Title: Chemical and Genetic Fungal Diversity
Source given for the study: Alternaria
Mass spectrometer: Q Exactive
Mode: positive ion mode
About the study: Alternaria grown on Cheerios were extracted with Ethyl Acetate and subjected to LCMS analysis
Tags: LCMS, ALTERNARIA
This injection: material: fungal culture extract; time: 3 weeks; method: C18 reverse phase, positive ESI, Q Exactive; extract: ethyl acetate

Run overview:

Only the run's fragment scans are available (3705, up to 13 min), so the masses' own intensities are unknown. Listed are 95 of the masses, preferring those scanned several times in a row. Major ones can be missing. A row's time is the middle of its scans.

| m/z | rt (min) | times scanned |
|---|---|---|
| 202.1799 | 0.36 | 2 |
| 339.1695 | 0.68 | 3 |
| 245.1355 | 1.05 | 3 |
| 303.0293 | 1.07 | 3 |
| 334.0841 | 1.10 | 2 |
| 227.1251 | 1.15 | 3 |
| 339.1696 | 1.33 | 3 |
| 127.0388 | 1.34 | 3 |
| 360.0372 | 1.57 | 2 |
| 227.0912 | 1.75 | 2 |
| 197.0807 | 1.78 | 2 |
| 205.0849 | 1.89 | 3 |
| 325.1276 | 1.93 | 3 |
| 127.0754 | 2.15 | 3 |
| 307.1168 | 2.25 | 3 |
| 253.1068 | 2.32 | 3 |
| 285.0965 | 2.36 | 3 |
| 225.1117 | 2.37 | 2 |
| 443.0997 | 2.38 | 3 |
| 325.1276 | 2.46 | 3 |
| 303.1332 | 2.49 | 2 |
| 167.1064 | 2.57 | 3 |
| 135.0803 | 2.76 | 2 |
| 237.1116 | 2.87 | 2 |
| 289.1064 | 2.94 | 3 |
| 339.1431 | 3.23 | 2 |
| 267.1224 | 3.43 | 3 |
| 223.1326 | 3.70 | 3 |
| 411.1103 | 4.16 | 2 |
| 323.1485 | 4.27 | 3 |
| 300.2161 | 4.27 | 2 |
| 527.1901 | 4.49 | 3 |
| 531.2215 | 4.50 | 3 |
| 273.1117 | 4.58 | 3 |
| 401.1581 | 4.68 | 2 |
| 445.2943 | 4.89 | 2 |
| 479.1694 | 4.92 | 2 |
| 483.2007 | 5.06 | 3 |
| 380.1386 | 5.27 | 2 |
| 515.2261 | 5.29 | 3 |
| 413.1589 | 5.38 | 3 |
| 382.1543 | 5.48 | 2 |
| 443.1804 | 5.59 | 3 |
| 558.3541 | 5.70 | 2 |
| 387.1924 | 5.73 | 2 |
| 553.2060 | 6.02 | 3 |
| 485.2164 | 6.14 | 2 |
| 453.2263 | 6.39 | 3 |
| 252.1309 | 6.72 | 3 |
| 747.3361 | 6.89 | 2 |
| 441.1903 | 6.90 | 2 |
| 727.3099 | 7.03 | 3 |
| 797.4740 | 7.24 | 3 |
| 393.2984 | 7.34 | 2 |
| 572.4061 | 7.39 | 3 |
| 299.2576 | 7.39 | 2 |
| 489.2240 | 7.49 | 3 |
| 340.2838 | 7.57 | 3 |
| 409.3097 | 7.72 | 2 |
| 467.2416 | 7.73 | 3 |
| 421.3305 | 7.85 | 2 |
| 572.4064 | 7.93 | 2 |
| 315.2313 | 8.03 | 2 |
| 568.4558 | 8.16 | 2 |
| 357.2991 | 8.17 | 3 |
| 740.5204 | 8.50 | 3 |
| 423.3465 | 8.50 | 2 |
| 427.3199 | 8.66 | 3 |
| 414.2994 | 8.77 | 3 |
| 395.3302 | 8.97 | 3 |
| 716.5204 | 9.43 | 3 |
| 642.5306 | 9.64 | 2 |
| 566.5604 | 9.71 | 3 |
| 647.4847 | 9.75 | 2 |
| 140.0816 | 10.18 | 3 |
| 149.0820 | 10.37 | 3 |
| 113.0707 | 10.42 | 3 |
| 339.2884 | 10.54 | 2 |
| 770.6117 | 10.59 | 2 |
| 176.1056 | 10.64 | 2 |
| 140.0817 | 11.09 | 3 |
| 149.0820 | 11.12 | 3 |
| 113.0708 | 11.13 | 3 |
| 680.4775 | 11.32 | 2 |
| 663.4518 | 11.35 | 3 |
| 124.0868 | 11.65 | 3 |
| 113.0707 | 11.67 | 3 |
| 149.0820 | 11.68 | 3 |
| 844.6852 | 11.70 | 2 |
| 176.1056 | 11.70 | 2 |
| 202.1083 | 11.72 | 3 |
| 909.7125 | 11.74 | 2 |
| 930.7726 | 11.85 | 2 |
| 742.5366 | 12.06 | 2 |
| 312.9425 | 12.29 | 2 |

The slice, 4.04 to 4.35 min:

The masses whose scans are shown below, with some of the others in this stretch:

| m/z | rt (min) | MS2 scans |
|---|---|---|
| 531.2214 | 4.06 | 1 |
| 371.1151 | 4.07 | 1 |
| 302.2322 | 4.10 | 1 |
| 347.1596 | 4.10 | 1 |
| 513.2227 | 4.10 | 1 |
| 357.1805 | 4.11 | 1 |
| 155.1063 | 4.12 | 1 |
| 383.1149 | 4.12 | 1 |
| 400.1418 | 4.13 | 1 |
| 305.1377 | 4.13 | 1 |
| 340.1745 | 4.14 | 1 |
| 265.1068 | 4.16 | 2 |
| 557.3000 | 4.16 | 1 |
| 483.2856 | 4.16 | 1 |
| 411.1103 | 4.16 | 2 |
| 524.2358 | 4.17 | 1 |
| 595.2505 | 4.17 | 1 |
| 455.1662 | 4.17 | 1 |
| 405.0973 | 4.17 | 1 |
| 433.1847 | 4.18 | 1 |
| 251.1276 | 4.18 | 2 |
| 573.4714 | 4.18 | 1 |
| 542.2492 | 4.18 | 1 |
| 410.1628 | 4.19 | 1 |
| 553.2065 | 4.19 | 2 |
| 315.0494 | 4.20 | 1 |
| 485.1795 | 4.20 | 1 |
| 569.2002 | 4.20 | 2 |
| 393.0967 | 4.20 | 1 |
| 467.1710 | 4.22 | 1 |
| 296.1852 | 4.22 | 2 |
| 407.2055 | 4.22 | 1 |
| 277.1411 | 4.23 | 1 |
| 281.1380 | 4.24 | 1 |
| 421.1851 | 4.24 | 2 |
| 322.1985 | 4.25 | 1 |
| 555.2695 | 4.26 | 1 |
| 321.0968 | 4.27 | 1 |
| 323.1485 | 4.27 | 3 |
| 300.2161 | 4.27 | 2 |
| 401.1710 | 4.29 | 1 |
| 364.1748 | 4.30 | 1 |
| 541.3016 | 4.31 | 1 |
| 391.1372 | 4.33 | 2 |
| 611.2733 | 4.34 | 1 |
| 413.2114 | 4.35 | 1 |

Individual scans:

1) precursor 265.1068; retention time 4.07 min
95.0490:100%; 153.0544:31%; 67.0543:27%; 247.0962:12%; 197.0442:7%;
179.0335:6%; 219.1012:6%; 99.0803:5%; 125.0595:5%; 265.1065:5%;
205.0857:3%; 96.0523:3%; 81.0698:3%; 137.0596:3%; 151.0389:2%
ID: Composition C14H17O5+; not identified further. Estimated probability 1.00.
Assigned peaks: 67.0543: C5H7+; 95.0490: C6H7O+; 99.0803: C6H11O+; 125.0595: C7H9O2+; 153.0544: C8H9O3+; 179.0335: C9H7O4+; 197.0442: C9H9O5+; 219.1012: C13H15O3+; 247.0962: C14H15O4+; 265.1065: C14H17O5+ precursor

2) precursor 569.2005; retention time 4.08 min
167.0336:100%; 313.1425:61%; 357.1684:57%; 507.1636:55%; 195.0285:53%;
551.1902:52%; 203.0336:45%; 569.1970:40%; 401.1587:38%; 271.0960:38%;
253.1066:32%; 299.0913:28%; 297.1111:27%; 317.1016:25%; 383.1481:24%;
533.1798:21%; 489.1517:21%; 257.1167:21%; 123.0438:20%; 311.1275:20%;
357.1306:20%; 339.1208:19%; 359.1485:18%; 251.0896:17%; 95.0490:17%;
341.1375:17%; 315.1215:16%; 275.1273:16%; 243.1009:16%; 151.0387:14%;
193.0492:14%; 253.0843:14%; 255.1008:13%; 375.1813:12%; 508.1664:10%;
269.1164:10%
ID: Composition C30H33O11+; not identified further. Estimated probability 0.98.
Assigned peaks: 95.0490: C6H7O+; 123.0438: C7H7O2+; 151.0387: C8H7O3+; 167.0336: C8H7O4+; 193.0492: C10H9O4+; 195.0285: C9H7O5+; 203.0336: C11H7O4+; 243.1009: C15H15O3+; 253.1066: C13H17O5+; 255.1008: C16H15O3+; 257.1167: C16H17O3+; 269.1164: C17H17O3+; 271.0960: C16H15O4+; 275.1273: C16H19O4+; 297.1111: C18H17O4+; 299.0913: C17H15O5+; 311.1275: C19H19O4+; 313.1425: C19H21O4+; 315.1215: C18H19O5+; 317.1016: C17H17O6+; 341.1375: C20H21O5+; 357.1684: C21H25O5+; 359.1485: C20H23O6+; 383.1481: C22H23O6+; 401.1587: C22H25O7+; 507.1636: C28H27O9+; 533.1798: C30H29O9+; 551.1902: C30H31O10+; 569.1970: C30H33O11+ precursor

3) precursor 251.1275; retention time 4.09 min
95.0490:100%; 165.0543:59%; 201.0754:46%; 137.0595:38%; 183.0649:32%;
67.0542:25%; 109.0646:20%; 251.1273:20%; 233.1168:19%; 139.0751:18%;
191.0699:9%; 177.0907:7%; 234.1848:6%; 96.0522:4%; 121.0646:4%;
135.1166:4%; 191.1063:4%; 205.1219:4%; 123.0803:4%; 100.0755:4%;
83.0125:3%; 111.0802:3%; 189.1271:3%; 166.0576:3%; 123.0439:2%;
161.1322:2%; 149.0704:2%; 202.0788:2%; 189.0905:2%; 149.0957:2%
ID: C14H19O4+; most likely C14H18O4 as [M+H]+. No structure assigned. Estimated probability 0.96.
Assigned peaks: 67.0542: C5H7+; 95.0490: C6H7O+; 109.0646: C7H9O+; 121.0646: C8H9O+; 123.0803: C8H11O+; 135.1166: C10H15+; 137.0595: C8H9O2+; 139.0751: C8H11O2+; 165.0543: C9H9O3+; 177.0907: C11H13O2+; 183.0649: C9H11O4+; 191.0699: C11H11O3+; 191.1063: C12H15O2+; 205.1219: C13H17O2+; 233.1168: C14H17O3+; 251.1273: C14H19O4+ precursor

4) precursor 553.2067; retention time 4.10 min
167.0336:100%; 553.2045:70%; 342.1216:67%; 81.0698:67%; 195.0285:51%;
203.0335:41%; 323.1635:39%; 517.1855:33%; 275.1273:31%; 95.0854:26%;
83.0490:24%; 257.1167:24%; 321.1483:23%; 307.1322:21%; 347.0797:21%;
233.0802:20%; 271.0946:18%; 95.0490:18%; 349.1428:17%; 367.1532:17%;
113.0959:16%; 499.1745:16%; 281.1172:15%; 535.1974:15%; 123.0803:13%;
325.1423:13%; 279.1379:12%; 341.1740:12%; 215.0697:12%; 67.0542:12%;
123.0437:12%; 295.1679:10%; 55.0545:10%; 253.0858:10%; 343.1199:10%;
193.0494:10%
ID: C30H33O10+; most likely C30H32O10 as [M+H]+. No structure assigned. Estimated probability 0.76.
Assigned peaks: 55.0545: C4H7+; 67.0542: C5H7+; 81.0698: C6H9+; 83.0490: C5H7O+; 95.0490: C6H7O+; 95.0854: C7H11+; 113.0959: C7H13O+; 123.0437: C7H7O2+; 123.0803: C8H11O+; 167.0336: C8H7O4+; 193.0494: C10H9O4+; 195.0285: C9H7O5+; 203.0335: C11H7O4+; 215.0697: C13H11O3+; 233.0802: C13H13O4+; 253.0858: C16H13O3+; 257.1167: C16H17O3+; 275.1273: C16H19O4+; 279.1379: C19H19O2+; 281.1172: C18H17O3+; 295.1679: C20H23O2+; 307.1322: C20H19O3+; 321.1483: C21H21O3+; 323.1635: C21H23O3+; 325.1423: C20H21O4+; 341.1740: C21H25O4+; 349.1428: C22H21O4+; 367.1532: C22H23O5+; 499.1745: C30H27O7+; 517.1855: C30H29O8+; 553.2045: C30H33O10+ precursor

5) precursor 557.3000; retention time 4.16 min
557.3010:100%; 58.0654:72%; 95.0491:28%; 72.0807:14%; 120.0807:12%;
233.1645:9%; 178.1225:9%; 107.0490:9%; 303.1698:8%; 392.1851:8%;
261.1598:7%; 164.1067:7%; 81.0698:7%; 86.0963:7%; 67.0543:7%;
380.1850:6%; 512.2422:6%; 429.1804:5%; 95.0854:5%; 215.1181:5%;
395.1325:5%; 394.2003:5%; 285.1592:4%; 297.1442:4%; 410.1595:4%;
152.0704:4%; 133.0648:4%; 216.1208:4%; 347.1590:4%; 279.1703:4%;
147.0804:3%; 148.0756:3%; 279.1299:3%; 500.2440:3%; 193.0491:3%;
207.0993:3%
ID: Ion formula probably C34H41N2O5+. Estimated probability 0.60.
Assigned peaks: 58.0654: C3H8N+; 67.0543: C5H7+; 72.0807: C4H10N+; 81.0698: C6H9+; 86.0963: C5H12N+; 95.0491: C6H7O+; 95.0854: C7H11+; 107.0490: C7H7O+; 120.0807: C8H10N+; 133.0648: C9H9O+; 147.0804: C10H11O+; 148.0756: C9H10NO+; 152.0704: C8H10NO2+; 164.1067: C10H14NO+; 178.1225: C11H16NO+; 215.1181: C13H15N2O+; 233.1645: C14H21N2O+; 261.1598: C15H21N2O2+; 279.1703: C15H23N2O3+; 285.1592: C17H21N2O2+; 297.1442: C14H21N2O5+; 303.1698: C17H23N2O3+; 347.1590: C18H23N2O5+; 380.1850: C23H26NO4+; 392.1851: C24H26NO4+; 394.2003: C24H28NO4+; 429.1804: C26H25N2O4+; 512.2422: C32H34NO5+; 557.3010: C34H41N2O5+ precursor

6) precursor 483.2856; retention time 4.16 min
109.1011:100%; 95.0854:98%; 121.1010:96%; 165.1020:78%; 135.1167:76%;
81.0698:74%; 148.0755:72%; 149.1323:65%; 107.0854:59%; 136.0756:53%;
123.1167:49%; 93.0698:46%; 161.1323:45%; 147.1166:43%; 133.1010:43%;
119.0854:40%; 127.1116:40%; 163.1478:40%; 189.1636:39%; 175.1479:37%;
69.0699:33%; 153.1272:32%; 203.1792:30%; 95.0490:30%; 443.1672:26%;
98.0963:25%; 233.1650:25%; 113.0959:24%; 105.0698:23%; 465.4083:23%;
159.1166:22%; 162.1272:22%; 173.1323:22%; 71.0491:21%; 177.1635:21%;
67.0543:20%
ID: Fragments with one fitting formula: 173.1323 C13H17+, 165.1020 C9H13N2O+, 163.1478 C12H19+, 162.1272 C11H16N+, 161.1323 C12H17+, 159.1166 C12H15+, 153.1272 C10H17O+, 149.1323 C11H17+, 147.1166 C11H15+, 136.0756 C8H10NO+, 135.1167 C10H15+, 133.1010 C10H13+, 127.1116 C8H15O+, 123.1167 C9H15+, 121.1010 C9H13+, 119.0854 C9H11+, 113.0959 C7H13O+, 109.1011 C8H13+, 107.0854 C8H11+, 105.0698 C8H9+, 98.0963 C6H12N+, 95.0854 C7H11+, 95.0490 C6H7O+, 93.0698 C7H9+, 81.0698 C6H9+, 71.0491 C4H7O+, 69.0699 C5H9+, 67.0543 C5H7+. Possible markers: 136.0756 (tyrosine immonium). Formula candidates: C28H39N2O5+ 0.09.

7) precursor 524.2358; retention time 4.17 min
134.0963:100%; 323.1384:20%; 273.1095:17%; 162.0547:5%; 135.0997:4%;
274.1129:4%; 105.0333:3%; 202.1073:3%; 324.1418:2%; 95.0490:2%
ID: Fragments with one fitting formula: 134.0963 C9H12N+. Formula candidates: C26H35N3NaO7+ 0.09.

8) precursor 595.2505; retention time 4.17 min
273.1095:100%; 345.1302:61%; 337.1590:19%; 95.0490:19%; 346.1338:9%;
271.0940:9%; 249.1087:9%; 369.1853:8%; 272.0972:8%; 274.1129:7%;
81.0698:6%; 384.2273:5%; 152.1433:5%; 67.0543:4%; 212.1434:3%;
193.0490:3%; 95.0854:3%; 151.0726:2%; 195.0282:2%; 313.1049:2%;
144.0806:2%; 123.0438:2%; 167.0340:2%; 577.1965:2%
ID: Fragments with one fitting formula: 95.0490 C6H7O+, 81.0698 C6H9+.

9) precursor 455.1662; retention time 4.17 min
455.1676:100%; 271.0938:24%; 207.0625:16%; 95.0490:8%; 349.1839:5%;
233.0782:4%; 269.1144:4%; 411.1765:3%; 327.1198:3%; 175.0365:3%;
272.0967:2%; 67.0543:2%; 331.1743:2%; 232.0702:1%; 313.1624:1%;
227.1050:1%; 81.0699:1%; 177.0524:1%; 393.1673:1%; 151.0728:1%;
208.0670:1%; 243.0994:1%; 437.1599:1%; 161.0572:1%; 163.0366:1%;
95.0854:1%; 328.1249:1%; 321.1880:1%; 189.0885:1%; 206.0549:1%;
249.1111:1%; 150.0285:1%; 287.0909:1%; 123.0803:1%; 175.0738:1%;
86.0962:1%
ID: C23H28NaO8+; most likely C23H28O8 as [M+Na]+. No structure assigned. Estimated probability 1.00.
Assigned peaks: 67.0543: C5H7+; 81.0699: C6H9+; 95.0490: C6H7O+; 151.0728: C7H12NaO2+; 175.0365: C8H8NaO3+; 177.0524: C8H10NaO3+; 207.0625: C9H12NaO4+; 233.0782: C11H14NaO4+; 243.0994: C13H16NaO3+; 269.1144: C15H18NaO3+; 271.0938: C14H16NaO4+; 327.1198: C17H20NaO5+; 393.1673: C22H26NaO5+; 411.1765: C22H28NaO6+; 455.1676: C23H28NaO8+ precursor

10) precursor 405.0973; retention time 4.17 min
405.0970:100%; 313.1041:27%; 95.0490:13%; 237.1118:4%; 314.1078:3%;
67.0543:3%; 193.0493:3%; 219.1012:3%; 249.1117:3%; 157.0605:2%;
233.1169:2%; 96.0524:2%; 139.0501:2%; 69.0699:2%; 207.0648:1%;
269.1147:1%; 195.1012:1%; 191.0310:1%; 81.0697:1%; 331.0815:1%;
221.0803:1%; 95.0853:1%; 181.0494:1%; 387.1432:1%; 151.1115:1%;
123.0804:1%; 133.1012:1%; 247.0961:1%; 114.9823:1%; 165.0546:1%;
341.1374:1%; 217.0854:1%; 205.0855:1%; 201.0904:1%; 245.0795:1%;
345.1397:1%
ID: C18H22NaO7S+; most likely C18H22O7S as [M+Na]+. No structure assigned. Estimated probability 0.88. Class: Macrolides and analogues. This scan alone may not settle the call.
Assigned peaks: 67.0543: C5H7+; 69.0699: C5H9+; 81.0697: C6H9+; 95.0490: C6H7O+; 191.0310: C8H8NaO4+; 193.0493: C10H9O4+; 195.1012: C11H15O3+; 207.0648: C11H11O4+; 219.1012: C13H15O3+; 221.0803: C12H13O4+; 233.1169: C14H17O3+; 237.1118: C13H17O4+; 249.1117: C14H17O4+; 269.1147: C15H18NaO3+; 313.1041: C16H18NaO5+; 405.0970: C18H22NaO7S+ precursor
Ranked candidates for C18H22O7S [M+Na]+: CC1CCCC(SCC(=O)O)CC(=O)c2c(O)cc(O)cc2CC(=O)O1 (in silico): 0.13; something else: 0.87

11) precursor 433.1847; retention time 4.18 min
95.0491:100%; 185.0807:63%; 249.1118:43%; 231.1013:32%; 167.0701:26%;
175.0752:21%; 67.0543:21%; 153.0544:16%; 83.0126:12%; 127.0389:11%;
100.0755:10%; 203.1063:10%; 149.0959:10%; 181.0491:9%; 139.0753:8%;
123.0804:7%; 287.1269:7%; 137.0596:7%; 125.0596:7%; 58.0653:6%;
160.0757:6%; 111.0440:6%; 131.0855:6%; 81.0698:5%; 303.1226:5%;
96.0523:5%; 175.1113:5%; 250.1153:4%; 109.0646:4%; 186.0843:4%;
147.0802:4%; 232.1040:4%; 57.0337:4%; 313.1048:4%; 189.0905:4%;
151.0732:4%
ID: Appears at about the same time as scan 9, and together they fit one molecule, C23H28O8, as [M+Na]+ there and [M+H]+ here. So this ion is probably C23H29O8+.
Assigned peaks: 67.0543: C5H7+; 81.0698: C6H9+; 83.0126: C4H3O2+; 95.0491: C6H7O+; 109.0646: C7H9O+; 111.0440: C6H7O2+; 123.0804: C8H11O+; 125.0596: C7H9O2+; 127.0389: C6H7O3+; 131.0855: C10H11+; 137.0596: C8H9O2+; 139.0753: C8H11O2+; 149.0959: C10H13O+; 153.0544: C8H9O3+; 167.0701: C9H11O3+; 175.0752: C11H11O2+; 175.1113: C12H15O+; 181.0491: C9H9O4+; 185.0807: C9H13O4+; 203.1063: C13H15O2+; 231.1013: C14H15O3+; 249.1118: C14H17O4+; 287.1269: C17H19O4+; 303.1226: C17H19O5+

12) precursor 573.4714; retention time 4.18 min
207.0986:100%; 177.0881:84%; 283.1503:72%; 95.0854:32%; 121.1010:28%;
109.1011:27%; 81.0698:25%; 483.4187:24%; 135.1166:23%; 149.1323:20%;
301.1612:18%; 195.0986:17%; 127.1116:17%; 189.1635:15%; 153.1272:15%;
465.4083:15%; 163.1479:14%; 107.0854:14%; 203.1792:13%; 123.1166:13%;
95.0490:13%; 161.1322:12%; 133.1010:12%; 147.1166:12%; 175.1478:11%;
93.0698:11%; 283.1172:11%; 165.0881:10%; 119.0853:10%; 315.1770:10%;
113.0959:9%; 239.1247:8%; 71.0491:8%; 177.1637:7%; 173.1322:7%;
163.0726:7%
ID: Fragments with one fitting formula: 173.1322 C13H17+, 163.1479 C12H19+, 161.1322 C12H17+, 153.1272 C10H17O+, 149.1323 C11H17+, 147.1166 C11H15+, 135.1166 C10H15+, 133.1010 C10H13+, 127.1116 C8H15O+, 123.1166 C9H15+, 121.1010 C9H13+, 119.0853 C9H11+, 113.0959 C7H13O+, 109.1011 C8H13+, 107.0854 C8H11+, 95.0854 C7H11+, 95.0490 C6H7O+, 93.0698 C7H9+, 81.0698 C6H9+, 71.0491 C4H7O+.

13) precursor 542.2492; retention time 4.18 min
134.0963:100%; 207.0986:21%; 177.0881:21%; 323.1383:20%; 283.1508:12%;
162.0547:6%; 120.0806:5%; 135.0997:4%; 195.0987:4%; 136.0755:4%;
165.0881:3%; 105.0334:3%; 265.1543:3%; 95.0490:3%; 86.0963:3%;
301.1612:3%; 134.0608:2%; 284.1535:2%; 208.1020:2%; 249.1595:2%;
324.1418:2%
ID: Fragments with one fitting formula: 134.0963 C9H12N+, 120.0806 C8H10N+.

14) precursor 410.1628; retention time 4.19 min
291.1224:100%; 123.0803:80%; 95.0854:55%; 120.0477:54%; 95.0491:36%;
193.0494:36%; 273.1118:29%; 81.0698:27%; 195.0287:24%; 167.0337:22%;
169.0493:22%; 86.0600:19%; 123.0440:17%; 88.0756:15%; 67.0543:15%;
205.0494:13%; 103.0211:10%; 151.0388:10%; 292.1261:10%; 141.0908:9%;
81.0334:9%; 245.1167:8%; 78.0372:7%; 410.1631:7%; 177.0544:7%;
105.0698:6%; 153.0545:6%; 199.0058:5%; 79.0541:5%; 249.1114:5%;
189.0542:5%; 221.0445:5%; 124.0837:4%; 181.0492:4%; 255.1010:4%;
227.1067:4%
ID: Formula candidates: C20H28NO6S+ 0.82. Assuming C20H28NO6S+: assigned product ions: 291.1224 C16H19O5+, 273.1118 C16H17O4+, 255.1010 C16H15O3+, 249.1114 C14H17O4+, 245.1167 C15H17O3+, 227.1067 C15H15O2+, 221.0445 C11H9O5+, 205.0494 C11H9O4+, 199.0058 C8H7O4S+, 195.0287 C9H7O5+, 193.0494 C10H9O4+, 189.0542 C11H9O3+, 181.0492 C9H9O4+, 177.0544 C10H9O3+, 169.0493 C8H9O4+, 167.0337 C8H7O4+, 153.0545 C8H9O3+, 151.0388 C8H7O3+, 141.0908 C8H13O2+, 123.0803 C8H11O+, 123.0440 C7H7O2+, 120.0477 C4H10NOS+, 105.0698 C8H9+, 103.0211 C4H7OS+, 95.0854 C7H11+, 95.0491 C6H7O+, 88.0756 C4H10NO+, 86.0600 C4H8NO+, 81.0698 C6H9+, 81.0334 C5H5O+, 79.0541 C6H7+, 78.0372 C2H8NS+, 67.0543 C5H7+.

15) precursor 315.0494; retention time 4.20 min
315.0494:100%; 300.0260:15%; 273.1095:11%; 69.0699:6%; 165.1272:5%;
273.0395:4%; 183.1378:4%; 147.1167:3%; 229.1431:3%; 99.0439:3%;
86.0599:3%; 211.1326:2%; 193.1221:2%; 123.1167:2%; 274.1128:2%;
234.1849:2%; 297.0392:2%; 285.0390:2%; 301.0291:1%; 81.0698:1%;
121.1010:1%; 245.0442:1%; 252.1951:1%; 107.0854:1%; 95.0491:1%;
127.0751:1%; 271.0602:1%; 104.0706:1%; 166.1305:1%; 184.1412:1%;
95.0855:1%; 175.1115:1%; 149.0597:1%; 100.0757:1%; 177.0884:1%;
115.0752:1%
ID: C16H11O7+; most likely C16H10O7 as [M+H]+. No structure assigned.

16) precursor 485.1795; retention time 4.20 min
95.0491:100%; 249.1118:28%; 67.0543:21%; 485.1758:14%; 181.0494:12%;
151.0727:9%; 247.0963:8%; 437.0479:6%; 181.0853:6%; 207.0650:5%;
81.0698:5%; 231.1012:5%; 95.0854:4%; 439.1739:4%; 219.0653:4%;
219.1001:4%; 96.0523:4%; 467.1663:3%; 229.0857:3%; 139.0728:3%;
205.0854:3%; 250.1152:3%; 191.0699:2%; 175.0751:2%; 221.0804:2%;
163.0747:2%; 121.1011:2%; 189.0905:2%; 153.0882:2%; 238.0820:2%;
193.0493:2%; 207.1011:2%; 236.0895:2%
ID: Composition C26H29O9+; not identified further. Estimated probability 1.00.
Assigned peaks: 67.0543: C5H7+; 81.0698: C6H9+; 95.0491: C6H7O+; 95.0854: C7H11+; 181.0494: C9H9O4+; 181.0853: C10H13O3+; 207.0650: C11H11O4+; 219.0653: C12H11O4+; 231.1012: C14H15O3+; 247.0963: C14H15O4+; 249.1118: C14H17O4+; 439.1739: C25H27O7+; 485.1758: C26H29O9+ precursor

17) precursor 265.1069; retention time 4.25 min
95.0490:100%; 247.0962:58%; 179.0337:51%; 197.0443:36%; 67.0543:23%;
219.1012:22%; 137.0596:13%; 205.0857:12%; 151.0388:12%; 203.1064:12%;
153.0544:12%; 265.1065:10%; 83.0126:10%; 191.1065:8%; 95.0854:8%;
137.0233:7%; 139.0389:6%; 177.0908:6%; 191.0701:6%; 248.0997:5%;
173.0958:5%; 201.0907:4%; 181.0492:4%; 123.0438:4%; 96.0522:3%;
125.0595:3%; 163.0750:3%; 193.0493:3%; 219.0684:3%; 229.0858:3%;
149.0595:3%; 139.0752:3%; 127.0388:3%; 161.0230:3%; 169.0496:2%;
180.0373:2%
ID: Composition C14H17O5+; not identified further. Estimated probability 1.00.
Assigned peaks: 67.0543: C5H7+; 83.0126: C4H3O2+; 95.0490: C6H7O+; 95.0854: C7H11+; 137.0233: C7H5O3+; 137.0596: C8H9O2+; 139.0389: C7H7O3+; 151.0388: C8H7O3+; 153.0544: C8H9O3+; 173.0958: C12H13O+; 177.0908: C11H13O2+; 179.0337: C9H7O4+; 191.0701: C11H11O3+; 191.1065: C12H15O2+; 197.0443: C9H9O5+; 201.0907: C13H13O2+; 203.1064: C13H15O2+; 205.0857: C12H13O3+; 219.1012: C13H15O3+; 247.0962: C14H15O4+; 265.1065: C14H17O5+ precursor

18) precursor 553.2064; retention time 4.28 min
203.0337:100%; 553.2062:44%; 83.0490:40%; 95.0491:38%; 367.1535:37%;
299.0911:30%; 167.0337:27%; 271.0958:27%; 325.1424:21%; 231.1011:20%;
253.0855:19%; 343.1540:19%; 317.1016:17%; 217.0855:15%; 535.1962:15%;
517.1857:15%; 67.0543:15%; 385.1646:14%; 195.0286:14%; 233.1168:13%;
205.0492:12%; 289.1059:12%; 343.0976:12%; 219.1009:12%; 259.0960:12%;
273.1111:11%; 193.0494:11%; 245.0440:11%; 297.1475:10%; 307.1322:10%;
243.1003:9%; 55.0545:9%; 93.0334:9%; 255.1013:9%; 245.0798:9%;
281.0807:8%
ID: C30H33O10+; most likely C30H32O10 as [M+H]+. No structure assigned. Estimated probability 0.86.
Assigned peaks: 55.0545: C4H7+; 67.0543: C5H7+; 83.0490: C5H7O+; 93.0334: C6H5O+; 95.0491: C6H7O+; 167.0337: C8H7O4+; 193.0494: C10H9O4+; 195.0286: C9H7O5+; 203.0337: C11H7O4+; 205.0492: C11H9O4+; 217.0855: C13H13O3+; 219.1009: C13H15O3+; 231.1011: C14H15O3+; 233.1168: C14H17O3+; 243.1003: C15H15O3+; 245.0440: C13H9O5+; 245.0798: C14H13O4+; 253.0855: C16H13O3+; 255.1013: C16H15O3+; 259.0960: C15H15O4+; 271.0958: C16H15O4+; 273.1111: C16H17O4+; 281.0807: C17H13O4+; 289.1059: C16H17O5+; 297.1475: C19H21O3+; 299.0911: C17H15O5+; 307.1322: C20H19O3+; 317.1016: C17H17O6+; 325.1424: C20H21O4+; 343.1540: C20H23O5+; 367.1535: C22H23O5+; 385.1646: C22H25O6+; 517.1857: C30H29O8+; 535.1962: C30H31O9+; 553.2062: C30H33O10+ precursor

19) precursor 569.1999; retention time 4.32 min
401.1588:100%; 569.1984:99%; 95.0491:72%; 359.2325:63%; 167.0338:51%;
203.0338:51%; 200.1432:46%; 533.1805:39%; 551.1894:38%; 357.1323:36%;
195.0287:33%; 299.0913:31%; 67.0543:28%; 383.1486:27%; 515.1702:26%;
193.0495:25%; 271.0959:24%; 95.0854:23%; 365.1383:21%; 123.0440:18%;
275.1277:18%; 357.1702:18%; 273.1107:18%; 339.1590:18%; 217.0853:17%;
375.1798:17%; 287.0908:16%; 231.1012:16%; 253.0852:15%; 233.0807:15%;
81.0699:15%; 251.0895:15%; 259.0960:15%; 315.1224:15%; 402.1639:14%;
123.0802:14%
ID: Losses from the precursor: H2O to 551.1894. Fragments with one fitting formula: 123.0802 C8H11O+, 123.0440 C7H7O2+, 95.0854 C7H11+, 95.0491 C6H7O+, 81.0699 C6H9+, 67.0543 C5H7+. Formula candidates: C22H37N2O13S+ 0.12.

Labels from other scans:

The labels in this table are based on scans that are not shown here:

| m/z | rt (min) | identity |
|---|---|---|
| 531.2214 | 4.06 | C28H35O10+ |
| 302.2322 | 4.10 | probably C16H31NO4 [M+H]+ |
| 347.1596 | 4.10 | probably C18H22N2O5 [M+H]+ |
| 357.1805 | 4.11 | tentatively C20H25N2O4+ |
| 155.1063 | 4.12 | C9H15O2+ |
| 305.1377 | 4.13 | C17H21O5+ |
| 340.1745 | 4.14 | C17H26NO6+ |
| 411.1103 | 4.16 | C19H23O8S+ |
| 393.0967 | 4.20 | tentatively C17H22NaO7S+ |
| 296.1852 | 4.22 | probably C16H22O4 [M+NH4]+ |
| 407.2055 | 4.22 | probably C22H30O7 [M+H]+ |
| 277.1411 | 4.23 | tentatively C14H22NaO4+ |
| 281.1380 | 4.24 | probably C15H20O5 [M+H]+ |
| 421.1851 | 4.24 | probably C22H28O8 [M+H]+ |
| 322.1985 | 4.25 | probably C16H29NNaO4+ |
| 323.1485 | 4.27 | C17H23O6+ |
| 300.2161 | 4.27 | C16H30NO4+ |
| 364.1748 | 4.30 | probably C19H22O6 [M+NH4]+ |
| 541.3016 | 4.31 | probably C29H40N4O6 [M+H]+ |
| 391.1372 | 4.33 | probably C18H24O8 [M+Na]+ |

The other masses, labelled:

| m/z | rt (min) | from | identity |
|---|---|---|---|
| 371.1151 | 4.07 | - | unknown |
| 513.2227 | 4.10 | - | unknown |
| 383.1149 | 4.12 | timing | probably [M+H]+ of the molecule that gives 405.0973 (C18H22O7S) |
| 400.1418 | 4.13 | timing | probably [M+NH4]+ of the molecule that gives 405.0973 (C18H22O7S) |
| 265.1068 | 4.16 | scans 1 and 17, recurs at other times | C14H17O5+ (perhaps background, or a peak's tail) |
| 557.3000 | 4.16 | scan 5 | tentatively C34H41N2O5+ |
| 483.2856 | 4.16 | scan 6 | unknown |
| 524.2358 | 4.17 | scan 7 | unknown |
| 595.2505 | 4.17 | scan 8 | unknown |
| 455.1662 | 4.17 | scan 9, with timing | probably [M+Na]+ of the molecule that gives 433.1847 (C23H28O8) |
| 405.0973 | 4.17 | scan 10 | probably C18H22O7S [M+Na]+ |
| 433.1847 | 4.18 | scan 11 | probably C23H28O8 [M+H]+ |
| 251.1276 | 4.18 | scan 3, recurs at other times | probably C14H18O4 [M+H]+ (perhaps background, or a peak's tail) |
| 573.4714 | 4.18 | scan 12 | unknown |
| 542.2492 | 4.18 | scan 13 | unknown |
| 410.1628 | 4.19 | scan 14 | unknown |
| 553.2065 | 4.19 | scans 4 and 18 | probably C30H32O10 [M+H]+ |
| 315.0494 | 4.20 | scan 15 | probably C16H10O7 [M+H]+ |
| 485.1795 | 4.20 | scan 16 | C26H29O9+ |
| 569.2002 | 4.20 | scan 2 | C30H33O11+ |
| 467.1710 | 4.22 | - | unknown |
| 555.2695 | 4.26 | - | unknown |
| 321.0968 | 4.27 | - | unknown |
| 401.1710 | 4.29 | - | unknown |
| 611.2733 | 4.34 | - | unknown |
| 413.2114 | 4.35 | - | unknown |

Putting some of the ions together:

- At 4.17 min, 3 masses probably come from one molecule, C18H22O7S: 405.0973 [M+Na]+, 383.1149 [M+H]+ and 400.1418 [M+NH4]+.
- At 4.18 min, 2 masses probably come from one molecule, C23H28O8: 433.1847 [M+H]+ and 455.1662 [M+Na]+.